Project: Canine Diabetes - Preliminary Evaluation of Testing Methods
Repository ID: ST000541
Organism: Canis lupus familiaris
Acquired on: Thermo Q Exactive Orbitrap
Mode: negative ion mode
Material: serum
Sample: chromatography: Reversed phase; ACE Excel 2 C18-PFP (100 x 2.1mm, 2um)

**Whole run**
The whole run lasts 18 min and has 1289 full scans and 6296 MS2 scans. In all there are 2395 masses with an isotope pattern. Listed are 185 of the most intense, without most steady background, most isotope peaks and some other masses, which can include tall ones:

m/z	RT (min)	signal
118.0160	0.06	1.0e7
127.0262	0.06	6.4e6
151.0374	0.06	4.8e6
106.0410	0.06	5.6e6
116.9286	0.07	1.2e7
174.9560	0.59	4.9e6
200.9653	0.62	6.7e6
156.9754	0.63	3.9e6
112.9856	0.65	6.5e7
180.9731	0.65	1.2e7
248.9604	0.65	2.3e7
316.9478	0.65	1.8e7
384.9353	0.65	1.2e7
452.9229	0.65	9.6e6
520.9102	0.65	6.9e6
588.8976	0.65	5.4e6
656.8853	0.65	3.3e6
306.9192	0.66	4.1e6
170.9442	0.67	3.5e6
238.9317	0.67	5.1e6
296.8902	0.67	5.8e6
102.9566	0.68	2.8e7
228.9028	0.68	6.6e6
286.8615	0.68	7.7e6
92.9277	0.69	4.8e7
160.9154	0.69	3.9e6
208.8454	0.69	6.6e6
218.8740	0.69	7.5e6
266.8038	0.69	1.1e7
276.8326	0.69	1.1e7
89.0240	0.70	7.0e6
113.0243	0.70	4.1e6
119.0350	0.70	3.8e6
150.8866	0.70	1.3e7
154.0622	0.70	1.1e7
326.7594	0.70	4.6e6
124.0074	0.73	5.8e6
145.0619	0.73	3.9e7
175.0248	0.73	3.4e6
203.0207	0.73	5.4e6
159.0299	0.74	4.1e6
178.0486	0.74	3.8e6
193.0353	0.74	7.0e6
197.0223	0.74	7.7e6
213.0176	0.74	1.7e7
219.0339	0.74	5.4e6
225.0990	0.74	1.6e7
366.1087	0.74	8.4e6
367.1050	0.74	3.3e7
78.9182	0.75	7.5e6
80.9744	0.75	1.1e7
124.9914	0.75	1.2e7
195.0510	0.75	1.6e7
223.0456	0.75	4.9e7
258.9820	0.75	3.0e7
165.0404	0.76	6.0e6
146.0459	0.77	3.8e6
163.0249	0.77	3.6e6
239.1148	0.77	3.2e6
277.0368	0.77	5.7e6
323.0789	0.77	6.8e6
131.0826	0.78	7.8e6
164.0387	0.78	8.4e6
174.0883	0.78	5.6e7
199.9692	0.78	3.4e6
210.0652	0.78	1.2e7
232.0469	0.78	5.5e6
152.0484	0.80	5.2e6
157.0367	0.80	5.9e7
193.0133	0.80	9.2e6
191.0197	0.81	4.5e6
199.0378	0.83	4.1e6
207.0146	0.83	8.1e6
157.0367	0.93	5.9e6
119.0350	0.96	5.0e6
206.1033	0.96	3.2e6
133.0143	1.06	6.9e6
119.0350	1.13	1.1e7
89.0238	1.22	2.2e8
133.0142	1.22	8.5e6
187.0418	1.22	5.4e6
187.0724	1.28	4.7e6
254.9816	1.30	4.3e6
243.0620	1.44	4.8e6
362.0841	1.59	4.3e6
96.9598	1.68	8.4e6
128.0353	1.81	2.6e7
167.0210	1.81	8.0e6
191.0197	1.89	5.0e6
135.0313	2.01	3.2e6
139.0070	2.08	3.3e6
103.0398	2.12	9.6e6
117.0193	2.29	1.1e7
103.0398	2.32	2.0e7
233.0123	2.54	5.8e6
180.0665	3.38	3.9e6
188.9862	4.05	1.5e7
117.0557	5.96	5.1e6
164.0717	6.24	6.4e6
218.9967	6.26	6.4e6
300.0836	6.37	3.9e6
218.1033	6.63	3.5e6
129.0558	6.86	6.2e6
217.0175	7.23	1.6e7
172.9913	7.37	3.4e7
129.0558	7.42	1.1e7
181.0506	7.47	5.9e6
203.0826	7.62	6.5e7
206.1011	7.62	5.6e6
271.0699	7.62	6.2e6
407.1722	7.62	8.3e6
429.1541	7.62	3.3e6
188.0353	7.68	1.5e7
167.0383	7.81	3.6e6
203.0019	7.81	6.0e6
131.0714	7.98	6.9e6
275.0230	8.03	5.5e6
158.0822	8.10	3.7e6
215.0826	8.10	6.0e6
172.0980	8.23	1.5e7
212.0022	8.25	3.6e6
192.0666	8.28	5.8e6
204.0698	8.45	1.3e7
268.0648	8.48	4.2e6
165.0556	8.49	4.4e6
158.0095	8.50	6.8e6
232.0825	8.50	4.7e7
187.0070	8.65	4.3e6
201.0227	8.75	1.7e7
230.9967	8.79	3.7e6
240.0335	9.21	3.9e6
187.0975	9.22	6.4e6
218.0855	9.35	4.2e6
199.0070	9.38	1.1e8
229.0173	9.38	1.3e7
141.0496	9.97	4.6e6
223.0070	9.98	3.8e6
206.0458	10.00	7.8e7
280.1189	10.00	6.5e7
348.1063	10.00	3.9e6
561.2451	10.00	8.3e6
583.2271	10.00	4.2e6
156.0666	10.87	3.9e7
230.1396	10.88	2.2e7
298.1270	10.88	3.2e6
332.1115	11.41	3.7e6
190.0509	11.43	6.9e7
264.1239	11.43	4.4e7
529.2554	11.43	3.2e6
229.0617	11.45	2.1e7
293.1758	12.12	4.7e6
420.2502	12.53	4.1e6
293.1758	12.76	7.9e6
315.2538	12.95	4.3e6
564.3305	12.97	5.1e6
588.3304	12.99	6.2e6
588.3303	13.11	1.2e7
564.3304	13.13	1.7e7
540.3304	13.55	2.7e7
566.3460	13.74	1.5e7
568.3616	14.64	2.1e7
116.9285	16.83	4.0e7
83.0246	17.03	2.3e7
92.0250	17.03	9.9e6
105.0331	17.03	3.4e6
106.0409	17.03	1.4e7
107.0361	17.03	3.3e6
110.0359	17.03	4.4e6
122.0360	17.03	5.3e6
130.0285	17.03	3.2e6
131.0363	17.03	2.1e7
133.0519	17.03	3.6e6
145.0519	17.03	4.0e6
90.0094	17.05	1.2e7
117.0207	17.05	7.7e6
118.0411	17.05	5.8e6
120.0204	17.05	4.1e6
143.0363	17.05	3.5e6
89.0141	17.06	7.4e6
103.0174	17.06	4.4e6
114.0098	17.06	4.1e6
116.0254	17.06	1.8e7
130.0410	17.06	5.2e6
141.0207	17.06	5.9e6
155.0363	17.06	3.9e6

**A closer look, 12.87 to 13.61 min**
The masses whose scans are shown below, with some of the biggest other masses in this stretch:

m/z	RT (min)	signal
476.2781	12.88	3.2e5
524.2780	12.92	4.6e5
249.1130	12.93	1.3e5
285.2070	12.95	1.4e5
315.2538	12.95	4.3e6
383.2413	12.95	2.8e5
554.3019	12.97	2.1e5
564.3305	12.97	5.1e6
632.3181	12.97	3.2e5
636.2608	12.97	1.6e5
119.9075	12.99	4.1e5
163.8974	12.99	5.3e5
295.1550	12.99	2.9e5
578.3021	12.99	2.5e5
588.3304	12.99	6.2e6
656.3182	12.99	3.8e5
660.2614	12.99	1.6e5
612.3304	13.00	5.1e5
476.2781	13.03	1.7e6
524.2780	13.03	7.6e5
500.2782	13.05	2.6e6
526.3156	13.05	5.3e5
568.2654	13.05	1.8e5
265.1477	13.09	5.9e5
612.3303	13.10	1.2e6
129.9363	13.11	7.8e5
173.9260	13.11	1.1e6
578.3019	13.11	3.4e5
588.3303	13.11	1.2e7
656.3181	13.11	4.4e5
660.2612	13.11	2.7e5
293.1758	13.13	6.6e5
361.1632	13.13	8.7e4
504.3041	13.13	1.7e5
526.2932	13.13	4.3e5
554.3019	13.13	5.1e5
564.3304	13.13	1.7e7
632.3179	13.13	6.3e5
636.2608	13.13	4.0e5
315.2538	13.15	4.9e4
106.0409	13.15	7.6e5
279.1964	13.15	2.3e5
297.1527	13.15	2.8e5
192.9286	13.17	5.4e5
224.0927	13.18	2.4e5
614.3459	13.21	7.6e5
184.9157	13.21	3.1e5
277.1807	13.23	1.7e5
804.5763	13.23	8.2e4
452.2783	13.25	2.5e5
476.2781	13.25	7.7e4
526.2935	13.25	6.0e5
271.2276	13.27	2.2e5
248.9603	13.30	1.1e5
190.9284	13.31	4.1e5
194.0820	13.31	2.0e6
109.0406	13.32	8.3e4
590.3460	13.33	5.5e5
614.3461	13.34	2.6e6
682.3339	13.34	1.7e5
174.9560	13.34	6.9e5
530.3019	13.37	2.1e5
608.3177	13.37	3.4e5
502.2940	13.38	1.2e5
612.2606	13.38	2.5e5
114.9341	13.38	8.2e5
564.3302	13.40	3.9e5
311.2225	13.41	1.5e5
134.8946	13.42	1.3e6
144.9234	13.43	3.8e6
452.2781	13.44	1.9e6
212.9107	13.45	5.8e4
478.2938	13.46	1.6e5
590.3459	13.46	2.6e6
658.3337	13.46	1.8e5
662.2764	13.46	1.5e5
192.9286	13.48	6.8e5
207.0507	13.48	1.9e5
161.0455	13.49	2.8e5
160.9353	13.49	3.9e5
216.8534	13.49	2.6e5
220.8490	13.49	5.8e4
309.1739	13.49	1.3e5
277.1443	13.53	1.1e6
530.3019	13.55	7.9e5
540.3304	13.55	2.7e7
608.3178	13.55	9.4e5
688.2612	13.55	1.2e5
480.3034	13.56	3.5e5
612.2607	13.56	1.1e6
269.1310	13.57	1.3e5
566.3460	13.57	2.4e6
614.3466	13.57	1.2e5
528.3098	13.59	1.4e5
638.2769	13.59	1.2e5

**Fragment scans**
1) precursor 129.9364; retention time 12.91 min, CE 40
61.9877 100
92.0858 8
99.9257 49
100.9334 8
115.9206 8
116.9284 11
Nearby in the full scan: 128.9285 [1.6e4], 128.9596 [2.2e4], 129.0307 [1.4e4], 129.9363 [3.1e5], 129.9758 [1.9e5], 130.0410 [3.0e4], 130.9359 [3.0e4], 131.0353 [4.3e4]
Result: Likely inorganic or metal-containing ion. (p = 0.80)

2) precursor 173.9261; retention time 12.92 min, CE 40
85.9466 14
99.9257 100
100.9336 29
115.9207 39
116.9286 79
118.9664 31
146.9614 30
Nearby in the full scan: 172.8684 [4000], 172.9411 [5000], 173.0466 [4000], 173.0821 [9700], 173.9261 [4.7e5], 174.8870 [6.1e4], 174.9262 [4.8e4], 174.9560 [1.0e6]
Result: Likely inorganic or metal-containing ion. (p = 0.80)

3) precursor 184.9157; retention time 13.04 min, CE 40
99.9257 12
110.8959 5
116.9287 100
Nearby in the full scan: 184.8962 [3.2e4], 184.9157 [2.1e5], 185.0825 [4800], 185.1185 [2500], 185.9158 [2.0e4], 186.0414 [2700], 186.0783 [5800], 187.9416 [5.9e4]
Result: Likely inorganic or metal-containing ion. (p = 0.80)

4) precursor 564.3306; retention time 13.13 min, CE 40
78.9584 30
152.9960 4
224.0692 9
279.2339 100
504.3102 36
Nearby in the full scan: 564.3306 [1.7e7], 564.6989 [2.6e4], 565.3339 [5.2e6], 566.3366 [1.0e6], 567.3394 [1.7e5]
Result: LPC 18:2, C26H50NO7P, [M+HCOO]-; lysophosphatidylcholine by its class-specific fragments. Double-bond position and branching are not determined.
Peaks:
  78.9584 O3P-
  152.9960 C3H6O5P-
  224.0692 C7H15NO5P-
  279.2339 C18H31O2-
  504.3102 C25H47NO7P-

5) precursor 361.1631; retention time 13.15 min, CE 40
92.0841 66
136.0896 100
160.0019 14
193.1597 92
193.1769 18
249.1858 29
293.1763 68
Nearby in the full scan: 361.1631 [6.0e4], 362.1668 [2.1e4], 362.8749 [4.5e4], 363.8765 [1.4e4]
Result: C18H26NaO6-; most likely C17H26O4 as [M-H+HCOONa]-. No structure assigned. This ion alone may not settle the call. (p = 0.83).
Peaks:
  136.0896 C9H12O-•
  160.0019 C5H4O6-•
  193.1597 C13H21O-
  249.1858 C16H25O2-
  293.1763 C17H25O4-

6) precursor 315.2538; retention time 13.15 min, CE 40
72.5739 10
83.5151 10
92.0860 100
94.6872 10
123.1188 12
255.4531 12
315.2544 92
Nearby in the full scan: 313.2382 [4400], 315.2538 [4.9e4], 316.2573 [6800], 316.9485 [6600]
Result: The ion is C18H35O4-. A better scan would help confirm this. Some main peaks are unassigned, so the spectrum may be mixed.

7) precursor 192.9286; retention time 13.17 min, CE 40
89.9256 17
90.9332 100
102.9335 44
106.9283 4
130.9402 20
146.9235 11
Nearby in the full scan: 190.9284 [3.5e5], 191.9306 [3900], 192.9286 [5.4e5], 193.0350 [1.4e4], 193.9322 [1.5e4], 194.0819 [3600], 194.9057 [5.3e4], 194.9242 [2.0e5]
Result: Likely inorganic or metal-containing ion. (p = 0.80)

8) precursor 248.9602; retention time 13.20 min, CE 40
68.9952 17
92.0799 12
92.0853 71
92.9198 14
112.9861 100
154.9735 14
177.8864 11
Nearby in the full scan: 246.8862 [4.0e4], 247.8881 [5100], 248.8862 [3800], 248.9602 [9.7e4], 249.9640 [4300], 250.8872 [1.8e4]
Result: Likely inorganic or metal-containing ion. A better scan would help confirm this. (p = 0.78)

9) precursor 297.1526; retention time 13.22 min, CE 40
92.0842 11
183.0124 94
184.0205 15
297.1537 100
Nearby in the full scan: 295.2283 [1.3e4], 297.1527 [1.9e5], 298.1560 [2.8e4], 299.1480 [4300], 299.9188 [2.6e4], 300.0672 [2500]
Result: C16H25O3S-; most likely C16H26O3S as [M-H]-. No structure assigned. (p = 0.98). Class: Benzene and substituted derivatives.
Chance of each structure for C16H26O3S [M-H]-:
  4-decan-3-ylbenzenesulfonic acid, CCCCCCCC(CC)c1ccc(S(=O)(=O)O)cc1 (0.19)
  4-decan-2-ylbenzenesulfonic acid, CCCCCCCCC(C)c1ccc(S(=O)(=O)O)cc1 (0.07)
  4-decylbenzenesulfonic acid, CCCCCCCCCCc1ccc(S(=O)(=O)O)cc1 (0.05)
  4-decan-5-ylbenzenesulfonic acid, CCCCCC(CCCC)c1ccc(S(=O)(=O)O)cc1 (0.04)
  C10-LAS, CCCCCCC(CCC)c1ccc(S(=O)(=O)O)cc1 (0.04)
  something else (0.61)
Peaks:
  183.0124 C8H7O3S-
  184.0205 C8H8O3S-•
  297.1537 C16H25O3S- (precursor)

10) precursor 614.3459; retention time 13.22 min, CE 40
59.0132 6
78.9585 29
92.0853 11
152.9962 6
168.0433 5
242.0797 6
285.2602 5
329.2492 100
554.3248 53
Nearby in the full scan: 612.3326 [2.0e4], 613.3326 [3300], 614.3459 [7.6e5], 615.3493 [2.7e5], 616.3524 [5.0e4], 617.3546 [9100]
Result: Lipid: LPC 22:5 (C30H52NO7P, [M+HCOO]-). Double-bond position and branching are not determined.
Peaks:
  59.0132 C2H3O2-
  78.9585 O3P-
  152.9962 C3H6O5P-
  168.0433 C4H11NO4P-
  242.0797 C7H17NO6P-
  329.2492 C22H33O2-
  554.3248 C29H49NO7P-

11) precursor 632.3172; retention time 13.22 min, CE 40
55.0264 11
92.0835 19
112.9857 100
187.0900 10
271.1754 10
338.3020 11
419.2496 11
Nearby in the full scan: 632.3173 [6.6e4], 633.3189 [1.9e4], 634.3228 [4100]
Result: Comes out with scan 4, and the two masses fit one molecule, C26H50NO7P, as [M+HCOO]- there and [M+HCOO+HCOONa]- here. The ion is then C28H52NNaO11P-.
Peaks:
  112.9857 C2H2NaO4-

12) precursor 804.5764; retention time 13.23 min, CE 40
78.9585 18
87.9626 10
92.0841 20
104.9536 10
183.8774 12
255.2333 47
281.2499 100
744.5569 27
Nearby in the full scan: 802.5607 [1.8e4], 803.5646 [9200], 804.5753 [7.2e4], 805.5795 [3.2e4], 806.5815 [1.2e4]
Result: Lipid: PC 16:0_18:1 (C42H82NO8P, [M+HCOO]-). Chain lengths come from the fragments; sn-positions and double-bond positions are open.
Peaks:
  78.9585 O3P-
  255.2333 C16H31O2-
  744.5569 C41H79NO8P-

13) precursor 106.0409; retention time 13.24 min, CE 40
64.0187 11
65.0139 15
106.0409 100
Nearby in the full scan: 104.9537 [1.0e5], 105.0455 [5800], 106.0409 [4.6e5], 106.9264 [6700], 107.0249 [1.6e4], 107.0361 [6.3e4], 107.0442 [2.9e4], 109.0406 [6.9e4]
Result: C5H4N3-; most likely C5H5N3 as [M-H]-. No structure assigned. (p = 0.98).
Chance of each structure for C5H5N3 [M-H]-:
  2-(1-aminoethylidene)propanedinitrile, CC(N)=C(C#N)C#N (0.06)
  CC(CC#N)=NC#N (in silico) (0.05)
  something else (0.89)
Peaks:
  64.0187 C4H2N-
  65.0139 C3HN2-
  106.0409 C5H4N3- (precursor)

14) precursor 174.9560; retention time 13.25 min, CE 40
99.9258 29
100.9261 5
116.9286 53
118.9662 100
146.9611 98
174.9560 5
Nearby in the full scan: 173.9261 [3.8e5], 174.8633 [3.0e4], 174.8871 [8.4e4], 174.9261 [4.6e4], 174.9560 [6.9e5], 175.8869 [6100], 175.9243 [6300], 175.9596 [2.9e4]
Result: Probably not a sample metabolite as such: calcium adduct ion, CaC3H3O6-. (p = 0.89)

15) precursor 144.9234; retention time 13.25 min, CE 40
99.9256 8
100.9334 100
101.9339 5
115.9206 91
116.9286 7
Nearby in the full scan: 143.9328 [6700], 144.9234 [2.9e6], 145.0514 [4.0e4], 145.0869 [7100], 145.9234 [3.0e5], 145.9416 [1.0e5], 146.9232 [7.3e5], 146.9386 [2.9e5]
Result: Likely inorganic or metal-containing ion. (p = 0.80)

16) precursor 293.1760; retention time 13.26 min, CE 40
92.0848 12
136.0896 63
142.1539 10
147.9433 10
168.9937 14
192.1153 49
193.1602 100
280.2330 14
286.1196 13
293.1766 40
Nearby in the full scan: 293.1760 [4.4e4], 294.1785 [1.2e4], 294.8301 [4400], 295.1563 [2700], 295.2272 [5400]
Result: Comes out with scan 5, and the two masses fit one molecule, C17H26O4, as [M-H+HCOONa]- there and [M-H]- here. So this ion is probably C17H25O4-.
Peaks:
  136.0896 C9H12O-•
  192.1153 C12H16O2-•
  193.1602 C13H21O-
  293.1766 C17H25O4- (precursor)

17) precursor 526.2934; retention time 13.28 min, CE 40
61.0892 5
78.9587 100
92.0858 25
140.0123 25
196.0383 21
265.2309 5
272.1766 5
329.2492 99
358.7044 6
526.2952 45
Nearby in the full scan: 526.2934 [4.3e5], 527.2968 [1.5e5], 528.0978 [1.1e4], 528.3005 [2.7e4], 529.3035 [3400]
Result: Lipid: LPE 22:5 (C27H46NO7P, [M-H]-). Double-bond position and branching are not determined.
Peaks:
  78.9587 O3P-
  140.0123 C2H7NO4P-
  196.0383 C5H11NO5P-
  329.2492 C22H33O2-
  526.2952 C27H45NO7P- (precursor)

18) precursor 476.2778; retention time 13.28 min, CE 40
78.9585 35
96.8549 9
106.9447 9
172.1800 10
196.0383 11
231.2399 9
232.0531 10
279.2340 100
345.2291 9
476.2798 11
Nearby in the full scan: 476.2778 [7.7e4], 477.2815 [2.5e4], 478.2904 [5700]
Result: LPE 18:2, C23H44NO7P, [M-H]-; lysophosphatidylethanolamine by its class-specific fragments. The chain is known only by its carbons and double bonds.
Peaks:
  78.9585 O3P-
  196.0383 C5H11NO5P-
  279.2340 C18H31O2-
  476.2798 C23H43NO7P- (precursor)

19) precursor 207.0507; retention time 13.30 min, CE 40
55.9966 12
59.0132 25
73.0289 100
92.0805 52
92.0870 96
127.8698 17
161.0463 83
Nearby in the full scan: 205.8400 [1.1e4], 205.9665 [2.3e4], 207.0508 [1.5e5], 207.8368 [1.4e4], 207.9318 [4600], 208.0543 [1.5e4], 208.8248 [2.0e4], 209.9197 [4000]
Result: The ion is C7H11O7-. (p = 0.95).
Peaks:
  59.0132 C2H3O2-
  73.0289 C3H5O2-
  161.0463 C6H9O5-

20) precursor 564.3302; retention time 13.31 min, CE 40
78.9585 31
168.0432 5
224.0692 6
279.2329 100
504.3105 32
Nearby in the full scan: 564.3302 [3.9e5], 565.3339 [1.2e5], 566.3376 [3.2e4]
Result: Fragments are those of a lysophosphatidylcholine. Mass fits LPC 18:2, C26H50NO7P, as [M+HCOO]-. Double-bond position and branching are not determined.
Peaks:
  78.9585 O3P-
  168.0432 C4H11NO4P-
  224.0692 C7H15NO5P-
  279.2329 C18H31O2-
  504.3105 C25H47NO7P-

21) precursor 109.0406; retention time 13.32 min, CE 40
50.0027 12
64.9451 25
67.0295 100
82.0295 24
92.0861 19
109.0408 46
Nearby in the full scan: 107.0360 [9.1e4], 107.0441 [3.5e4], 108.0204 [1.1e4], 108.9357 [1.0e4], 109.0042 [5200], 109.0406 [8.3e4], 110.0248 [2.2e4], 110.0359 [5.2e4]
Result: C5H5N2O-; most likely C5H6N2O as [M-H]-. No structure assigned. (p = 0.97).
Chance of each structure for C5H6N2O [M-H]-:
  N-[(Z)-2-cyanoethenyl]acetamide, CC(=O)NC=CC#N (0.43)
  N-(1-cyanoethenyl)acetamide, C=C(C#N)NC(C)=O (0.08)
  something else (0.49)
Peaks:
  50.0027 C3N-
  67.0295 C3H3N2-
  82.0295 C4H4NO-
  109.0408 C5H5N2O- (precursor)

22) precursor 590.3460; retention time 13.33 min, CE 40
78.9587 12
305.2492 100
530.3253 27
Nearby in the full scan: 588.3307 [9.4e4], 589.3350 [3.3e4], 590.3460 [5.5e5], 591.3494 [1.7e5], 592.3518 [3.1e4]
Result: Fragments are those of a lysophosphatidylcholine. Mass fits LPC 20:3, C28H52NO7P, as [M+HCOO]-. The chain is known only by its carbons and double bonds.
Peaks:
  78.9587 O3P-
  305.2492 C20H33O2-
  530.3253 C27H49NO7P-

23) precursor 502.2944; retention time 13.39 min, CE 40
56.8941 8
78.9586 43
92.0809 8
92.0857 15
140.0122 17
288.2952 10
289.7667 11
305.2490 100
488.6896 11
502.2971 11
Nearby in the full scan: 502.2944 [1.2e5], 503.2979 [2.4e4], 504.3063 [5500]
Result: [M-H]- of LPE 20:3, C25H46NO7P (rule-based lipid annotation).
Peaks:
  78.9586 O3P-
  140.0122 C2H7NO4P-
  305.2490 C20H33O2-
  502.2971 C25H45NO7P- (precursor)

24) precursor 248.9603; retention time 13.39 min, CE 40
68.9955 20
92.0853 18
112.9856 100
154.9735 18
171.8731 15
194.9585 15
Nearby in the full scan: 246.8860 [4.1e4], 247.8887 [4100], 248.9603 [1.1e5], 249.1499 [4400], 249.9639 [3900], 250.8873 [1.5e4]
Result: Likely inorganic or metal-containing ion. (p = 0.80)

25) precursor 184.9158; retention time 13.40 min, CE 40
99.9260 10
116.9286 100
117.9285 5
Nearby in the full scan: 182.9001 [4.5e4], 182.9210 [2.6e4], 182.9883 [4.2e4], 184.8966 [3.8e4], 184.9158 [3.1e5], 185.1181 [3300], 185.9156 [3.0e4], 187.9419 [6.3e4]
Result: Likely inorganic or metal-containing ion. (p = 0.80)

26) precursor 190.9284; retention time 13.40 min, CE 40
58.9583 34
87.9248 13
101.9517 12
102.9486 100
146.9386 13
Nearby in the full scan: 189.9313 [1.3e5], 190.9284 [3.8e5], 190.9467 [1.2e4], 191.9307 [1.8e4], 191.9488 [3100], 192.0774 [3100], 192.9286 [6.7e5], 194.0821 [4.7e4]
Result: Likely inorganic or metal-containing ion. (p = 0.80)

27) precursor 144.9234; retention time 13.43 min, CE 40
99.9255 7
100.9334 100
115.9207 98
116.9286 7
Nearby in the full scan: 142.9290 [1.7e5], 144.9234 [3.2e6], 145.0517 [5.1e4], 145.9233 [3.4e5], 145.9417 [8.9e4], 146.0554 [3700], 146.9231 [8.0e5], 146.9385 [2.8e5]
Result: Likely inorganic or metal-containing ion. (p = 0.80)

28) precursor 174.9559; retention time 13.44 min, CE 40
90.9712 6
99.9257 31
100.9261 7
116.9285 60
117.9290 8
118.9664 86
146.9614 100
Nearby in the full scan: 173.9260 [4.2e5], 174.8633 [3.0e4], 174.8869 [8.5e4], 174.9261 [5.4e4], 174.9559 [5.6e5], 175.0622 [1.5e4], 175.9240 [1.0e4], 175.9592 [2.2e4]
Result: Likely inorganic or metal-containing ion. (p = 0.80)

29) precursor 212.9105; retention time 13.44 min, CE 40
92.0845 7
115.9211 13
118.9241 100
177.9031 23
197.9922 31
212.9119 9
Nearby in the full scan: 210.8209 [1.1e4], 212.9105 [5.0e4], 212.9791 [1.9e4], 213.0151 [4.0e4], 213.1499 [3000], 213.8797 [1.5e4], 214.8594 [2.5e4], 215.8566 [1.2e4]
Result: Likely inorganic or metal-containing ion. (p = 0.80) The spectrum may be mixed.

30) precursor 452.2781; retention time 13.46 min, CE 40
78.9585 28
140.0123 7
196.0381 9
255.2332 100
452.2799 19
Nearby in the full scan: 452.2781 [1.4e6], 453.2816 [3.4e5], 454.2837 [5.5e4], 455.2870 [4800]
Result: Fragments are those of a lysophosphatidylethanolamine. Mass fits LPE 16:0, C21H44NO7P, as [M-H]-.
Peaks:
  78.9585 O3P-
  140.0123 C2H7NO4P-
  196.0381 C5H11NO5P-
  255.2332 C16H31O2-
  452.2799 C21H43NO7P- (precursor)

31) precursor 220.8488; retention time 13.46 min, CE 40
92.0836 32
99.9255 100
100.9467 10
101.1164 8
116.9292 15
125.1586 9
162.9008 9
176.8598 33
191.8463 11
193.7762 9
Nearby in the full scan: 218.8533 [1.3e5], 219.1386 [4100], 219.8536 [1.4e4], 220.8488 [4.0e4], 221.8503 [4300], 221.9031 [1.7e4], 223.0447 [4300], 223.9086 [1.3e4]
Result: Likely inorganic or metal-containing ion. (p = 0.80)

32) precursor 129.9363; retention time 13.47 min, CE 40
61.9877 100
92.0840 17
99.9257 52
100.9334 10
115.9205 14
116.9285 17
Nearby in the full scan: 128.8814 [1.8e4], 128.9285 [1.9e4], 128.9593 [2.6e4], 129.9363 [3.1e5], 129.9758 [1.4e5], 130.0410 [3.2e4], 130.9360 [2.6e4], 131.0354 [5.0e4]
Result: Likely inorganic or metal-containing ion. (p = 0.80)

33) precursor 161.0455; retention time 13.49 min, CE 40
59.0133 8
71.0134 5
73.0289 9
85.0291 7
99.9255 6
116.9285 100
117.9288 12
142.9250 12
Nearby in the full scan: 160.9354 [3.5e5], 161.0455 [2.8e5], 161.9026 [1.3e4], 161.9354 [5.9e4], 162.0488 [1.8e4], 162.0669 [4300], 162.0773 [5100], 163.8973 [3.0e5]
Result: Likely inorganic or metal-containing ion. (p = 0.80) The spectrum may be mixed.

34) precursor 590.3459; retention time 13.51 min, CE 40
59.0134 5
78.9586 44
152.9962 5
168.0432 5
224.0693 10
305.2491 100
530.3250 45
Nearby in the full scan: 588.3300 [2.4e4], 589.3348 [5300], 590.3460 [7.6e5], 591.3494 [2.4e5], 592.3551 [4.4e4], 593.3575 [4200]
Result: lysophosphatidylcholine; LPC 20:3; C28H52NO7P; [M+HCOO]-.
Peaks:
  59.0134 C2H3O2-
  78.9586 O3P-
  152.9962 C3H6O5P-
  168.0432 C4H11NO4P-
  224.0693 C7H15NO5P-
  305.2491 C20H33O2-
  530.3250 C27H49NO7P-

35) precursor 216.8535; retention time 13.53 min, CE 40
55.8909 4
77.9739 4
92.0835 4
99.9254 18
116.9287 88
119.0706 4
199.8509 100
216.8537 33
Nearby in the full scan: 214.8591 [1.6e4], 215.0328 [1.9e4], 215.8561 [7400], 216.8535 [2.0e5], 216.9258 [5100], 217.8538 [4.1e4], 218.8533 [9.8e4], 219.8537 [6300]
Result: Likely inorganic or metal-containing ion. (p = 0.80)

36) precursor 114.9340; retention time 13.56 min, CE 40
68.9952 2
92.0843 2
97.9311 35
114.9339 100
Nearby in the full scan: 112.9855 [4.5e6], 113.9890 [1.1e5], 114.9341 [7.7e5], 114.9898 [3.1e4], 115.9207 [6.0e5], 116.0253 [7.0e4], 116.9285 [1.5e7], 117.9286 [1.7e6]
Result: Likely inorganic or metal-containing ion. (p = 0.80)

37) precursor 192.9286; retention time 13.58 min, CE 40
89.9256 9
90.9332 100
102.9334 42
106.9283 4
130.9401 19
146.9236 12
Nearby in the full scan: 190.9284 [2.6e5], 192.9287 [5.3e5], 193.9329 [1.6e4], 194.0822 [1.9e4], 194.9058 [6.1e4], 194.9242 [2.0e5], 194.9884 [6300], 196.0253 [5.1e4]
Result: Likely inorganic or metal-containing ion. (p = 0.80)

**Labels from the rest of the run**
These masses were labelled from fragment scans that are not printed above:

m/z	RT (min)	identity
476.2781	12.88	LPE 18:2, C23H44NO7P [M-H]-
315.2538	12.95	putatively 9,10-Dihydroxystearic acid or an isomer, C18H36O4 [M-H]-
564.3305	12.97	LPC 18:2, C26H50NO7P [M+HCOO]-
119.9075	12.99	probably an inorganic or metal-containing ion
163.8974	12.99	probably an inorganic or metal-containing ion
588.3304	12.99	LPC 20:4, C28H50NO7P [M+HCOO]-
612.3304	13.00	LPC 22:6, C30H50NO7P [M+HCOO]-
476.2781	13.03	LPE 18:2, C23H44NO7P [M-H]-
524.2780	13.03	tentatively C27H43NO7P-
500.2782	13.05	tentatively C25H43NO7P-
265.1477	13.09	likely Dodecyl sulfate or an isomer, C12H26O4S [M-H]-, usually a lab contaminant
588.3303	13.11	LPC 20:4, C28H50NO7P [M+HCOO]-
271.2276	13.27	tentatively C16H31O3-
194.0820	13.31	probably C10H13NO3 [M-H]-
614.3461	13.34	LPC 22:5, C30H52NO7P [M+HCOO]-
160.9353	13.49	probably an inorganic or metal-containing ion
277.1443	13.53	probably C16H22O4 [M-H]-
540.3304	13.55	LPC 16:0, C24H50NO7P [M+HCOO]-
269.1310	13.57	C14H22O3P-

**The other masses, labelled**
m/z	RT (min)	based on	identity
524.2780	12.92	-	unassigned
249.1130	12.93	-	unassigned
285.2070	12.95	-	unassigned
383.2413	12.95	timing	probably [M-H+HCOONa]- of the molecule that gives 315.2538 (putatively 9,10-Dihydroxystearic acid or an isomer)
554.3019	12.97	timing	probably [M+Cl]- of the molecule that gives 564.3305 (LPC 18:2)
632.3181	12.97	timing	probably [M+HCOO+HCOONa]- of the molecule that gives 564.3305 (LPC 18:2)
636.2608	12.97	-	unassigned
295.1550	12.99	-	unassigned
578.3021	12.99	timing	probably [M+Cl]- of the molecule that gives 588.3304 (LPC 20:4)
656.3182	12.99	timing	probably [M+HCOO+HCOONa]- of the molecule that gives 588.3304 (LPC 20:4)
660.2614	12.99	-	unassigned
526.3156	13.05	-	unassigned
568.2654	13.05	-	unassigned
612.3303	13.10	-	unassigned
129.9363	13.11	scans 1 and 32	probably an inorganic or metal-containing ion
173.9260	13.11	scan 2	probably an inorganic or metal-containing ion
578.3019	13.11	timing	probably [M+Cl]- of the molecule that gives 588.3303 (LPC 20:4)
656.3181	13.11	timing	probably [M+HCOO+HCOONa]- of the molecule that gives 588.3303 (LPC 20:4)
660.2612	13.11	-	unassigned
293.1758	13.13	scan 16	probably C17H26O4 [M-H]-
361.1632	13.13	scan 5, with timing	probably [M-H+HCOONa]- of the molecule that gives 293.1758 (C17H26O4)
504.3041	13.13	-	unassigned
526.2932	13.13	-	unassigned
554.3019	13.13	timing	probably [M+Cl]- of the molecule that gives 564.3304 (LPC 18:2)
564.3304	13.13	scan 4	LPC 18:2, C26H50NO7P [M+HCOO]-
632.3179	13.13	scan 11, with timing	probably [M+HCOO+HCOONa]- of the molecule that gives 564.3304 (LPC 18:2)
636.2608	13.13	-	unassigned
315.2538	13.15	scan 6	probably C18H35O4- (the spectrum may be mixed)
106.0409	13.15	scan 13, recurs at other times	probably C5H5N3 [M-H]- (perhaps background, or a peak's tail)
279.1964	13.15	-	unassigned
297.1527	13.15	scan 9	probably C16H26O3S [M-H]-
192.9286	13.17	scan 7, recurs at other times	probably an inorganic or metal-containing ion (perhaps background, or a peak's tail)
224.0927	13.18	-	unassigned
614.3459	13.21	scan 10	LPC 22:5, C30H52NO7P [M+HCOO]-
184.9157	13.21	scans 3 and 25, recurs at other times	probably an inorganic or metal-containing ion (perhaps background, or a peak's tail)
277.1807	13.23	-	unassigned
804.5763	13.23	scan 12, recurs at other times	PC 16:0_18:1, C42H82NO8P [M+HCOO]- (perhaps background, or a peak's tail)
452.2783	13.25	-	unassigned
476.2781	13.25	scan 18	LPE 18:2, C23H44NO7P [M-H]-
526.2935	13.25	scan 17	LPE 22:5, C27H46NO7P [M-H]-
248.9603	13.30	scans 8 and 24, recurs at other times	probably an inorganic or metal-containing ion (perhaps background, or a peak's tail)
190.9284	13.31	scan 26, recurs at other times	probably an inorganic or metal-containing ion (perhaps background, or a peak's tail)
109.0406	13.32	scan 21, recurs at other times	probably C5H6N2O [M-H]- (perhaps background, or a peak's tail)
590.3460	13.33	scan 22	LPC 20:3, C28H52NO7P [M+HCOO]-
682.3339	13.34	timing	probably [M+HCOO+HCOONa]- of the molecule that gives 614.3461 (LPC 22:5)
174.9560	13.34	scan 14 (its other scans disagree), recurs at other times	probably a calcium adduct ion (perhaps background, or a peak's tail)
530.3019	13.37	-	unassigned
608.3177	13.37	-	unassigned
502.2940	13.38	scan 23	LPE 20:3, C25H46NO7P [M-H]-
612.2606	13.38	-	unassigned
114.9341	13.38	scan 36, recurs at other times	probably an inorganic or metal-containing ion (perhaps background, or a peak's tail)
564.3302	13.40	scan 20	LPC 18:2, C26H50NO7P [M+HCOO]-
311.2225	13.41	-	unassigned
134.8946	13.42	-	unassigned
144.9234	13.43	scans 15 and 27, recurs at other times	probably an inorganic or metal-containing ion (perhaps background, or a peak's tail)
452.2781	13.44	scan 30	LPE 16:0, C21H44NO7P [M-H]-
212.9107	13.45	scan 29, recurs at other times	probably an inorganic or metal-containing ion (perhaps background, or a peak's tail)
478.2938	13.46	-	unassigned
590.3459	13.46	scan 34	LPC 20:3, C28H52NO7P [M+HCOO]-
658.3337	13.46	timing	probably [M+HCOO+HCOONa]- of the molecule that gives 590.3459 (LPC 20:3)
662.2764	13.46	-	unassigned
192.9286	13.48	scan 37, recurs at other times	probably an inorganic or metal-containing ion (perhaps background, or a peak's tail)
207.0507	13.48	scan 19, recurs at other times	C7H11O7- (perhaps background, or a peak's tail)
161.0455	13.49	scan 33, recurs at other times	probably an inorganic or metal-containing ion (perhaps background, or a peak's tail)
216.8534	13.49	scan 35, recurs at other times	probably an inorganic or metal-containing ion (perhaps background, or a peak's tail)
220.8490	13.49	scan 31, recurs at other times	probably an inorganic or metal-containing ion (perhaps background, or a peak's tail)
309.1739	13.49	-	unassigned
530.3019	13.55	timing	probably [M+Cl]- of the molecule that gives 540.3304 (LPC 16:0)
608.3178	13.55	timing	probably [M+HCOO+HCOONa]- of the molecule that gives 540.3304 (LPC 16:0)
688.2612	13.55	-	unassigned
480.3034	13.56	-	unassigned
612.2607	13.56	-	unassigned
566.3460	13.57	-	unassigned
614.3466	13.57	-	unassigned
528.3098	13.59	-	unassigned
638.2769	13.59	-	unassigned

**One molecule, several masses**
- At 12.95 min, 2 masses probably come from one molecule, putatively 9,10-Dihydroxystearic acid or an isomer (C18H36O4): 315.2538 [M-H]- and 383.2413 [M-H+HCOONa]-.
- At 12.97 min, 3 masses probably come from one molecule, LPC 18:2 (C26H50NO7P): 564.3305 [M+HCOO]-, 554.3019 [M+Cl]- and 632.3181 [M+HCOO+HCOONa]-.
- At 12.99 min, 3 masses probably come from one molecule, LPC 20:4 (C28H50NO7P): 588.3304 [M+HCOO]-, 578.3021 [M+Cl]- and 656.3182 [M+HCOO+HCOONa]-.
- At 13.11 min, 3 masses probably come from one molecule, LPC 20:4 (C28H50NO7P): 588.3303 [M+HCOO]-, 578.3019 [M+Cl]- and 656.3181 [M+HCOO+HCOONa]-.
- At 13.13 min, 3 masses probably come from one molecule, LPC 18:2 (C26H50NO7P): 564.3304 [M+HCOO]-, 554.3019 [M+Cl]- and 632.3179 [M+HCOO+HCOONa]-.
- At 13.13 min, 2 masses probably come from one molecule, C17H26O4: 293.1758 [M-H]- and 361.1632 [M-H+HCOONa]-.
- At 13.34 min, 2 masses probably come from one molecule, LPC 22:5 (C30H52NO7P): 614.3461 [M+HCOO]- and 682.3339 [M+HCOO+HCOONa]-.
- At 13.46 min, 2 masses probably come from one molecule, LPC 20:3 (C28H52NO7P): 590.3459 [M+HCOO]- and 658.3337 [M+HCOO+HCOONa]-.
- At 13.55 min, 3 masses probably come from one molecule, LPC 16:0 (C24H50NO7P): 540.3304 [M+HCOO]-, 530.3019 [M+Cl]- and 608.3178 [M+HCOO+HCOONa]-.